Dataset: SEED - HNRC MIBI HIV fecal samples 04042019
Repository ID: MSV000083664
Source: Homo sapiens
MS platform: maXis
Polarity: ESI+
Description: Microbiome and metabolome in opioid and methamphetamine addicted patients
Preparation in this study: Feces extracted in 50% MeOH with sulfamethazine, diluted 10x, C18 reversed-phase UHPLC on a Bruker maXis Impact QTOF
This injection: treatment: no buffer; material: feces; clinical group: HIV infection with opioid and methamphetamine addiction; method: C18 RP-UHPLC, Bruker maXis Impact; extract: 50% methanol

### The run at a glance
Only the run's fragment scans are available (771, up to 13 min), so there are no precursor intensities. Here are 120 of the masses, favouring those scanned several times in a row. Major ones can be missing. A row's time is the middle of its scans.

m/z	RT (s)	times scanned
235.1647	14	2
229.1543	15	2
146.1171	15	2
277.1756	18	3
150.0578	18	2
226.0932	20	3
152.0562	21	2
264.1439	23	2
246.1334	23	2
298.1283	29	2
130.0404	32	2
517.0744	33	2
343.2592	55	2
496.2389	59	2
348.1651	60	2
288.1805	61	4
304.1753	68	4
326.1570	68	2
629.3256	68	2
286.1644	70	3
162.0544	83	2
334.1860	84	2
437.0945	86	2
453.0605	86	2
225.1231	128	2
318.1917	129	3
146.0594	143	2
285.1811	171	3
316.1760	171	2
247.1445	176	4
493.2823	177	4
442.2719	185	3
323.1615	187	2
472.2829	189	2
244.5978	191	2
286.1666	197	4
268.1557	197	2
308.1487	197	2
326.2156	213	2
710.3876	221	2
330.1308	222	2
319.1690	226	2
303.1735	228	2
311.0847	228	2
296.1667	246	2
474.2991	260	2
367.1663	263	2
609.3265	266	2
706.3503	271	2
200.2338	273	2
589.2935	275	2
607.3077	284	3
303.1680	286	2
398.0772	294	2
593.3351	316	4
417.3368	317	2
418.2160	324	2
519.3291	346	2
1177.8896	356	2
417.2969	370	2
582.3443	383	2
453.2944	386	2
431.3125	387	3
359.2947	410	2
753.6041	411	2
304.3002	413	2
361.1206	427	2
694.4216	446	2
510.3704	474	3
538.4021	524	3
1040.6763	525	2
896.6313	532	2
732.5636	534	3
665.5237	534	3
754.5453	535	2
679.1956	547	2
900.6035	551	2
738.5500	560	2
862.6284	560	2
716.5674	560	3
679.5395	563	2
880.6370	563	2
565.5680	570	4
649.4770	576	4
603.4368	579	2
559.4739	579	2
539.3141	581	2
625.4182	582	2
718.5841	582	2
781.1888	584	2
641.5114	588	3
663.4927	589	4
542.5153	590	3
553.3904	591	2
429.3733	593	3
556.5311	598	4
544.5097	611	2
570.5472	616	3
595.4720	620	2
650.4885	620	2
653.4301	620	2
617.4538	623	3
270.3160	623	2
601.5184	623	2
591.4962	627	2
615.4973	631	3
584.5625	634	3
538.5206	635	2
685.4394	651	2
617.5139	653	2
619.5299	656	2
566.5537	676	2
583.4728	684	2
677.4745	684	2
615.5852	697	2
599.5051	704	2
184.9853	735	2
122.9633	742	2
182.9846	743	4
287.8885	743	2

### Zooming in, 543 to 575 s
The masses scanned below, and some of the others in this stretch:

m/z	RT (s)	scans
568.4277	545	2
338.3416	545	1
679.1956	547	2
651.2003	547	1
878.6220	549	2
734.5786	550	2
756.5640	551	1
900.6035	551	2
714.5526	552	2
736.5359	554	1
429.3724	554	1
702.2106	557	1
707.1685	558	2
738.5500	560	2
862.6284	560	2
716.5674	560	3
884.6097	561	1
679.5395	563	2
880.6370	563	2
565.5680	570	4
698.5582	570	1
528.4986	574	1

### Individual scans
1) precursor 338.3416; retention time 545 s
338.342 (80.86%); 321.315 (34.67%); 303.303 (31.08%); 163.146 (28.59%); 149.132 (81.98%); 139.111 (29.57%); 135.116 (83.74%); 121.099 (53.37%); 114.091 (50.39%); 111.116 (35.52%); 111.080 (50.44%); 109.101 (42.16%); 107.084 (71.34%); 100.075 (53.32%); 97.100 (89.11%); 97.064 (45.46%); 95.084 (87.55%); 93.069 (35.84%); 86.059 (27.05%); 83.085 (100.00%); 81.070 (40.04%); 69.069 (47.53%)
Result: C22H44NO+; most likely C22H43NO as [M+H]+. No structure assigned. (p = 0.96). Class: Fatty Acyls.
Peaks: 338.342: C22H44NO+ (precursor); 321.315: C22H41O+ (NH3 lost); 303.303: C22H39+ (H2O + NH3 lost); 163.146: C12H19+; 149.132: C11H17+; 139.111: C9H15O+; 135.116: C10H15+; 121.099: C9H13+; 114.091: C6H12NO+; 111.116: C8H15+; 111.080: C7H11O+; 109.101: C8H13+; 107.084: C8H11+; 100.075: C5H10NO+; 97.100: C7H13+; 97.064: C6H9O+; 95.084: C7H11+; 93.069: C7H9+; 86.059: C4H8NO+; 83.085: C6H11+; 81.070: C6H9+; 69.069: C5H9+

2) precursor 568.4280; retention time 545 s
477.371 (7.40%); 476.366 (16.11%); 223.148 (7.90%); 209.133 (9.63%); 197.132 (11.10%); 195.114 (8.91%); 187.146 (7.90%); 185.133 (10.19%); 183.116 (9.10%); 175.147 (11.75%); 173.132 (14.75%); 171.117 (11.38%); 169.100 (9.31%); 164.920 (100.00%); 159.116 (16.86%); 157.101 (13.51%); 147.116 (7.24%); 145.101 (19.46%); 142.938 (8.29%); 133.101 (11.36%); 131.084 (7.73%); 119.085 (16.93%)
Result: Small ions: 171.117 C13H15+, 157.101 C12H13+, 145.101 C11H13+, 133.101 C10H13+, 119.085 C9H11+. Formula: undetermined. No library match.

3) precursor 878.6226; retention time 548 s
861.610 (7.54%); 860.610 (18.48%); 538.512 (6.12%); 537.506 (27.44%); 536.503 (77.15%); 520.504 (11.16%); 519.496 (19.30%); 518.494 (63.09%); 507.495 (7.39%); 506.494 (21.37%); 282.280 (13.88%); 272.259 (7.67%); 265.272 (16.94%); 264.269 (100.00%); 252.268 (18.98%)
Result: A weak lead: Hex2Cer 34:1;O3, C46H87NO14, [M+H]+. (p = 0.89).
Peaks: 860.610: C46H86NO13+ (H2O lost); 536.503: C34H66NO3+; 520.504: C34H66NO2+; 518.494: C34H64NO2+; 506.494: C33H64NO2+; 282.280: C18H36NO+; 272.259: C16H34NO2+; 264.269: C18H34N+; 252.268: C17H34N+

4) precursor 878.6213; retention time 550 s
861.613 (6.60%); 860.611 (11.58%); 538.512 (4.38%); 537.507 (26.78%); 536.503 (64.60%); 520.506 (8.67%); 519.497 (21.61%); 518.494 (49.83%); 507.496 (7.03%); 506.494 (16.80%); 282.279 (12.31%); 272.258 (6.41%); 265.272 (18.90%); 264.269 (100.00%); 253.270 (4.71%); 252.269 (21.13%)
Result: A weak lead: Hex2Cer 34:1;O3, C46H87NO14, [M+H]+. (p = 0.89).
Peaks: 860.611: C46H86NO13+ (H2O lost); 536.503: C34H66NO3+; 520.506: C34H66NO2+; 518.494: C34H64NO2+; 506.494: C33H64NO2+; 282.279: C18H36NO+; 272.258: C16H34NO2+; 264.269: C18H34N+; 252.269: C17H34N+

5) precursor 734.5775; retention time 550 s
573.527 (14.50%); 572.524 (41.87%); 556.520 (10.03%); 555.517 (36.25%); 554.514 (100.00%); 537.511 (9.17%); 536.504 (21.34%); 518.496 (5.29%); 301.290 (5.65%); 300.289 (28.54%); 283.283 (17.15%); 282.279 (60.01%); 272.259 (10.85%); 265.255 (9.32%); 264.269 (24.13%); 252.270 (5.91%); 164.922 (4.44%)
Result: C40H80NO10+; most likely C40H79NO10 as [M+H]+. No structure assigned. (p = 0.97). Class: Sphingolipids.
Peaks: 572.524: C34H70NO5+; 554.514: C34H68NO4+; 536.504: C34H66NO3+; 300.289: C18H38NO2+; 282.279: C18H36NO+; 272.259: C16H34NO2+; 264.269: C18H34N+; 252.270: C17H34N+

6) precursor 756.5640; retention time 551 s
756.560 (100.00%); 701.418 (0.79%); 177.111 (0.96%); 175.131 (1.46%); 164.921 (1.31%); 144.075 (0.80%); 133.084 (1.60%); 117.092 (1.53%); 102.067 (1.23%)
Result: Comes out with scan 5, and together they fit one molecule, C40H79NO10, as [M+H]+ there and [M+Na]+ here. Likely the lipid HexCer 34:0;O4 (C40H79NO10, [M+Na]+). This scan alone may not settle the call. (p = 0.72).
Peaks: 756.560: C40H79NNaO10+ (precursor); 175.131: C9H19O3+; 117.092: C6H13O2+

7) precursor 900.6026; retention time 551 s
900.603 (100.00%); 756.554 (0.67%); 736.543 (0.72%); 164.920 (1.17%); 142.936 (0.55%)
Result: Elutes with scan 3, and the two masses fit one molecule, C46H87NO14, as [M+H]+ there and [M+Na]+ here. So this ion is probably C46H87NNaO14+.

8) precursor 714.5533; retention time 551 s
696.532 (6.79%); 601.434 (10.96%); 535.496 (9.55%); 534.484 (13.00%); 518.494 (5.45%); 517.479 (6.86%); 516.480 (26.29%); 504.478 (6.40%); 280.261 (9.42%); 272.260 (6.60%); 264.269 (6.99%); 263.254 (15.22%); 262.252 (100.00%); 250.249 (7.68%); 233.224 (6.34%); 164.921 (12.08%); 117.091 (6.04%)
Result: A weak lead: HexCer 34:2;O3, C40H75NO9, [M+H]+. (p = 0.51).
Peaks: 696.532: C40H74NO8+ (H2O lost); 601.434: C33H61O9+; 534.484: C34H64NO3+; 518.494: C34H64NO2+; 516.480: C34H62NO2+; 504.478: C33H62NO2+; 280.261: C18H34NO+; 272.260: C16H34NO2+; 264.269: C18H34N+; 262.252: C18H32N+; 233.224: C17H29+; 117.091: C6H13O2+

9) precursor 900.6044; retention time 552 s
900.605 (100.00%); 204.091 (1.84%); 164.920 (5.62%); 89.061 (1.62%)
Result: Appears at about the same time as scan 3, and together they fit one molecule, C46H87NO14, as [M+H]+ there and [M+Na]+ here. So this ion is probably C46H87NNaO14+.

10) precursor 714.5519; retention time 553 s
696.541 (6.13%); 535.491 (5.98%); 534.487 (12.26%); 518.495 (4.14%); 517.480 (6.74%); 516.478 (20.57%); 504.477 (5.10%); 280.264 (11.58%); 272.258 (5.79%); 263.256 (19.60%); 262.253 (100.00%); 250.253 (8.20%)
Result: A weak lead: HexCer 34:2;O3, C40H75NO9, [M+H]+. (p = 0.53).
Peaks: 696.541: C40H74NO8+ (H2O lost); 534.487: C34H64NO3+; 518.495: C34H64NO2+; 516.478: C34H62NO2+; 504.477: C33H62NO2+; 280.264: C18H34NO+; 272.258: C16H34NO2+; 262.253: C18H32N+; 250.253: C17H32N+

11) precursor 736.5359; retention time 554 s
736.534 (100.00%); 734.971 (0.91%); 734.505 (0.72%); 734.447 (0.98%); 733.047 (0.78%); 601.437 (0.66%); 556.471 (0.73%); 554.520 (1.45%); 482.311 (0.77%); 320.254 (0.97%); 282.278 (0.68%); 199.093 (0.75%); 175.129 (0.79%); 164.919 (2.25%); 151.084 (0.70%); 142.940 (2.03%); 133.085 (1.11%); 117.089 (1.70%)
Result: Comes out with scan 8, and together they fit one molecule, C40H75NO9, as [M+H]+ there and [M+Na]+ here. So this ion is probably C40H75NNaO9+.
Peaks: 736.534: C40H75NNaO9+ (precursor); 601.437: C35H62NaO6+; 556.471: C34H63NNaO3+; 554.520: C36H69NNaO+; 320.254: C18H35NNaO2+; 282.278: C18H36NO+; 199.093: C8H16NaO4+; 117.089: C6H13O2+

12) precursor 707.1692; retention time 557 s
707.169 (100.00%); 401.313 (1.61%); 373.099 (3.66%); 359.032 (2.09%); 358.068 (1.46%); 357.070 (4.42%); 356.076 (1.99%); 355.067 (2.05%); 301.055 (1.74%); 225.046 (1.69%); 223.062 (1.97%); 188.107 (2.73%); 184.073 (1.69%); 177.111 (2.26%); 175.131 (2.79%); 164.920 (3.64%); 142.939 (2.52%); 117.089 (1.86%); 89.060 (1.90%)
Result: Likely siloxane background ion. This scan alone may not settle the call. (p = 0.93)

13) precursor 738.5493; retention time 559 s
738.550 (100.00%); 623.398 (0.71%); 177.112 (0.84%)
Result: Lipid HexCer 34:1;O3 (C40H77NO9, [M+Na]+); chains and positions are not fixed. Another ion of the same compound would help confirm this. (p = 0.92)

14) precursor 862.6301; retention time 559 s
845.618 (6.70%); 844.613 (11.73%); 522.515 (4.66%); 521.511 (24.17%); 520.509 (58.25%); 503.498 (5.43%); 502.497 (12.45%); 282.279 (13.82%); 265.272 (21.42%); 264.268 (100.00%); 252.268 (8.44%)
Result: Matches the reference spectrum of Hex2Cer 18:1;O2/16:0: C46H87NO13, ion [M+H]+. Belongs to dihexosylceramide.
Peaks: 844.613: C46H86NO12+ (H2O lost); 520.509: C34H66NO2+; 502.497: C34H64NO+; 282.279: C18H36NO+; 264.268: C18H34N+; 252.268: C17H34N+

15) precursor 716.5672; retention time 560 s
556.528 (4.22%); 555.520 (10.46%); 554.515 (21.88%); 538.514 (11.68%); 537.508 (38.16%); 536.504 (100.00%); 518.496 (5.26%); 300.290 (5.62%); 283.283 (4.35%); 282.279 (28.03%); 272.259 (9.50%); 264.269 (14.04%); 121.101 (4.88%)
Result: Comes out with scan 13, and together they fit one molecule, C40H77NO9, as [M+Na]+ there and [M+H]+ here. The ion is then C40H78NO9+.
Peaks: 556.528: C34H70NO4+; 554.515: C34H68NO4+; 538.514: C34H68NO3+; 536.504: C34H66NO3+; 518.496: C34H64NO2+; 300.290: C18H38NO2+; 282.279: C18H36NO+; 272.259: C16H34NO2+; 264.269: C18H34N+; 121.101: C9H13+

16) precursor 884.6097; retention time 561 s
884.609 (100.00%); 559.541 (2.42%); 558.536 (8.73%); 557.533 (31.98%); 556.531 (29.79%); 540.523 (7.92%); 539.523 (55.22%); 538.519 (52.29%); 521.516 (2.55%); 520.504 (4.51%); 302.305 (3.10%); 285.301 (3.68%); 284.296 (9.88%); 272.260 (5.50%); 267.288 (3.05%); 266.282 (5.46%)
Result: Appears at about the same time as scan 14, and the two masses fit one molecule, C46H87NO13, as [M+H]+ there and [M+Na]+ here. A weak lead: Hex2Cer 34:1;O2, C46H87NO13, [M+Na]+. Another ion of the same compound would help confirm this. (p = 0.57).
Peaks: 884.609: C46H87NNaO13+ (precursor); 556.531: C34H70NO4+; 538.519: C34H68NO3+; 302.305: C18H40NO2+; 284.296: C18H38NO+; 272.260: C16H34NO2+; 266.282: C18H36N+

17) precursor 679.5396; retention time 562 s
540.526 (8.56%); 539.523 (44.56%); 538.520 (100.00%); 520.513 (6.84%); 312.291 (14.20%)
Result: A weak lead: PE-Cer 34:0;O3, C36H75N2O7P, [M+H]+. (p = 0.63).
Peaks: 538.520: C34H68NO3+; 312.291: C19H38NO2+

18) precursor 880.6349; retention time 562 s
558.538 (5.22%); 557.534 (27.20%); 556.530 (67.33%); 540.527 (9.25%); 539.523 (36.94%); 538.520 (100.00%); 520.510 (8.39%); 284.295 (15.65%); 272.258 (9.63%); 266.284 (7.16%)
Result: Best ion formula, uncertain: C46H90NO14+. Another ion of the same compound would help confirm this. (p = 0.62).
Peaks: 556.530: C34H70NO4+; 538.520: C34H68NO3+; 520.510: C34H66NO2+; 284.295: C18H38NO+; 272.258: C16H34NO2+; 266.284: C18H36N+

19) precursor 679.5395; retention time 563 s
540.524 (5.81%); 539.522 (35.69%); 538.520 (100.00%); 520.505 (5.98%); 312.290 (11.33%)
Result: A weak lead: PE-Cer 34:0;O3, C36H75N2O7P, [M+H]+. (p = 0.63).
Peaks: 538.520: C34H68NO3+; 520.505: C34H66NO2+; 312.290: C19H38NO2+

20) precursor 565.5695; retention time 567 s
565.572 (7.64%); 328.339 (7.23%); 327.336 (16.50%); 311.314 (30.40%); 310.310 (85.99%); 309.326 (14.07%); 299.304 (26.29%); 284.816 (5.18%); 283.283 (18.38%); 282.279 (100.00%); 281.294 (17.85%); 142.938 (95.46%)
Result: Likely N-[2-(hexadecanoylamino)ethyl]octadecanamide, CCCCCCCCCCCCCCCCCC(=O)NCCNC(=O)CCCCCCCCCCCCCCC or a close isomer (C36H72N2O2, [M+H]+). (p = 0.71).
Peaks: 327.336: C20H43N2O+; 310.310: C20H40NO+; 309.326: C20H41N2+; 299.304: C18H39N2O+; 282.279: C18H36NO+; 281.294: C18H37N2+

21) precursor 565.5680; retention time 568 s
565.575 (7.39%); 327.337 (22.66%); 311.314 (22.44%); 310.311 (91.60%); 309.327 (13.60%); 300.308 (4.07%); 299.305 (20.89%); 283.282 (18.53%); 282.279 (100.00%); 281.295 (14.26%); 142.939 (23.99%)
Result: Likely N-[2-(hexadecanoylamino)ethyl]octadecanamide, CCCCCCCCCCCCCCCCCC(=O)NCCNC(=O)CCCCCCCCCCCCCCC or a close isomer (C36H72N2O2, [M+H]+). (p = 0.73). Class: Fatty Acyls.
Peaks: 327.337: C20H43N2O+; 310.311: C20H40NO+; 309.327: C20H41N2+; 299.305: C18H39N2O+; 282.279: C18H36NO+; 281.295: C18H37N2+

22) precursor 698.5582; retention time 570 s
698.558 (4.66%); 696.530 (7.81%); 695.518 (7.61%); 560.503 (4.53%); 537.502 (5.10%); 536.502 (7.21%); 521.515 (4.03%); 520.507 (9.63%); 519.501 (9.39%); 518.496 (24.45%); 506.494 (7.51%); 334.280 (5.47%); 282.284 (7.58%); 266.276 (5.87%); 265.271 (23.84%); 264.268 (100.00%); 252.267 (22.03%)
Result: [M+H]+ of HexCer 18:1;O2/16:1, C40H75NO8 (rule-based lipid annotation). Double-bond positions are not determined.
Peaks: 698.558: C40H76NO8+ (precursor); 560.503: C36H66NO3+; 537.502: C38H65O+; 536.502: C34H66NO3+; 520.507: C34H66NO2+; 518.496: C34H64NO2+; 506.494: C33H64NO2+; 264.268: C18H34N+; 252.267: C17H34N+

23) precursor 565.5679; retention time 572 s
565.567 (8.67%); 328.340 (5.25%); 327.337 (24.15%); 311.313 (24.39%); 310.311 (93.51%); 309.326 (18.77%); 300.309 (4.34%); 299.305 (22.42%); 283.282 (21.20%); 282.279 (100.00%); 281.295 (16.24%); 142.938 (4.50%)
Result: Likely N-[2-(hexadecanoylamino)ethyl]octadecanamide, CCCCCCCCCCCCCCCCCC(=O)NCCNC(=O)CCCCCCCCCCCCCCC or a close isomer (C36H72N2O2, [M+H]+). (p = 0.73).
Peaks: 565.567: C36H73N2O2+ (precursor); 327.337: C20H43N2O+; 310.311: C20H40NO+; 309.326: C20H41N2+; 299.305: C18H39N2O+; 282.279: C18H36NO+; 281.295: C18H37N2+

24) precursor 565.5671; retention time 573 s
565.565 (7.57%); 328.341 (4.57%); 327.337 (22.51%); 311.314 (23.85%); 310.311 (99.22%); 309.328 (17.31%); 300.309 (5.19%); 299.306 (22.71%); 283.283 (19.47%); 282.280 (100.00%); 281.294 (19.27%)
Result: Likely N-[2-(hexadecanoylamino)ethyl]octadecanamide, CCCCCCCCCCCCCCCCCC(=O)NCCNC(=O)CCCCCCCCCCCCCCC or a close isomer (C36H72N2O2, [M+H]+). (p = 0.73). Class: Fatty Acyls.
Peaks: 565.565: C36H73N2O2+ (precursor); 327.337: C20H43N2O+; 310.311: C20H40NO+; 309.328: C20H41N2+; 299.306: C18H39N2O+; 282.280: C18H36NO+; 281.294: C18H37N2+

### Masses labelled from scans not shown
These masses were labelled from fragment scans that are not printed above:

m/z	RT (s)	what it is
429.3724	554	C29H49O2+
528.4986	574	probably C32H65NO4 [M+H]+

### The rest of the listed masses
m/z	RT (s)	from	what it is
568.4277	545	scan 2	unknown
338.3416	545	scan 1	probably C22H43NO [M+H]+
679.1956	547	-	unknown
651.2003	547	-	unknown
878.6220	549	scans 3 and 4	tentatively Hex2Cer 34:1;O3, C46H87NO14 [M+H]+
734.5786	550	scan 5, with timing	probably [M+H]+ of the molecule that gives 756.5640 (likely HexCer 34:0;O4)
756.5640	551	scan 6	likely HexCer 34:0;O4, C40H79NO10 [M+Na]+
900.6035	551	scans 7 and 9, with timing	probably [M+Na]+ of the molecule that gives 878.6220 (tentatively Hex2Cer 34:1;O3)
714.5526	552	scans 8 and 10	tentatively HexCer 34:2;O3, C40H75NO9 [M+H]+
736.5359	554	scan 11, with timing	probably [M+Na]+ of the molecule that gives 714.5526 (tentatively HexCer 34:2;O3)
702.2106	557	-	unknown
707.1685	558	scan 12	probably a siloxane background ion
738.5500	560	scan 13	likely HexCer 34:1;O3, C40H77NO9 [M+Na]+
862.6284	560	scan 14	putatively Hex2Cer 18:1;O2/16:0, C46H87NO13 [M+H]+
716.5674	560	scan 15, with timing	probably [M+H]+ of the molecule that gives 738.5500 (likely HexCer 34:1;O3)
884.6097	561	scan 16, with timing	probably [M+Na]+ of the molecule that gives 862.6284 (putatively Hex2Cer 18:1;O2/16:0)
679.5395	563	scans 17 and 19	tentatively PE-Cer 34:0;O3, C36H75N2O7P [M+H]+
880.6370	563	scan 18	tentatively C46H90NO14+
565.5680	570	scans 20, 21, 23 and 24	likely N-[2-(hexadecanoylamino)ethyl]octadecanamide or an isomer, C36H72N2O2 [M+H]+, usually a lab contaminant
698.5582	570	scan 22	HexCer 18:1;O2/16:1, C40H75NO8 [M+H]+

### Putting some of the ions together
- At 549 s, 2 masses probably come from one molecule, tentatively Hex2Cer 34:1;O3 (C46H87NO14): 878.6220 [M+H]+ and 900.6035 [M+Na]+.
- At 551 s, 2 masses probably come from one molecule, likely HexCer 34:0;O4 (C40H79NO10): 756.5640 [M+Na]+ and 734.5786 [M+H]+.
- At 552 s, 2 masses probably come from one molecule, tentatively HexCer 34:2;O3 (C40H75NO9): 714.5526 [M+H]+ and 736.5359 [M+Na]+.
- At 560 s, 2 masses probably come from one molecule, likely HexCer 34:1;O3 (C40H77NO9): 738.5500 [M+Na]+ and 716.5674 [M+H]+.
- At 560 s, 2 masses probably come from one molecule, putatively Hex2Cer 18:1;O2/16:0 (C46H87NO13): 862.6284 [M+H]+ and 884.6097 [M+Na]+.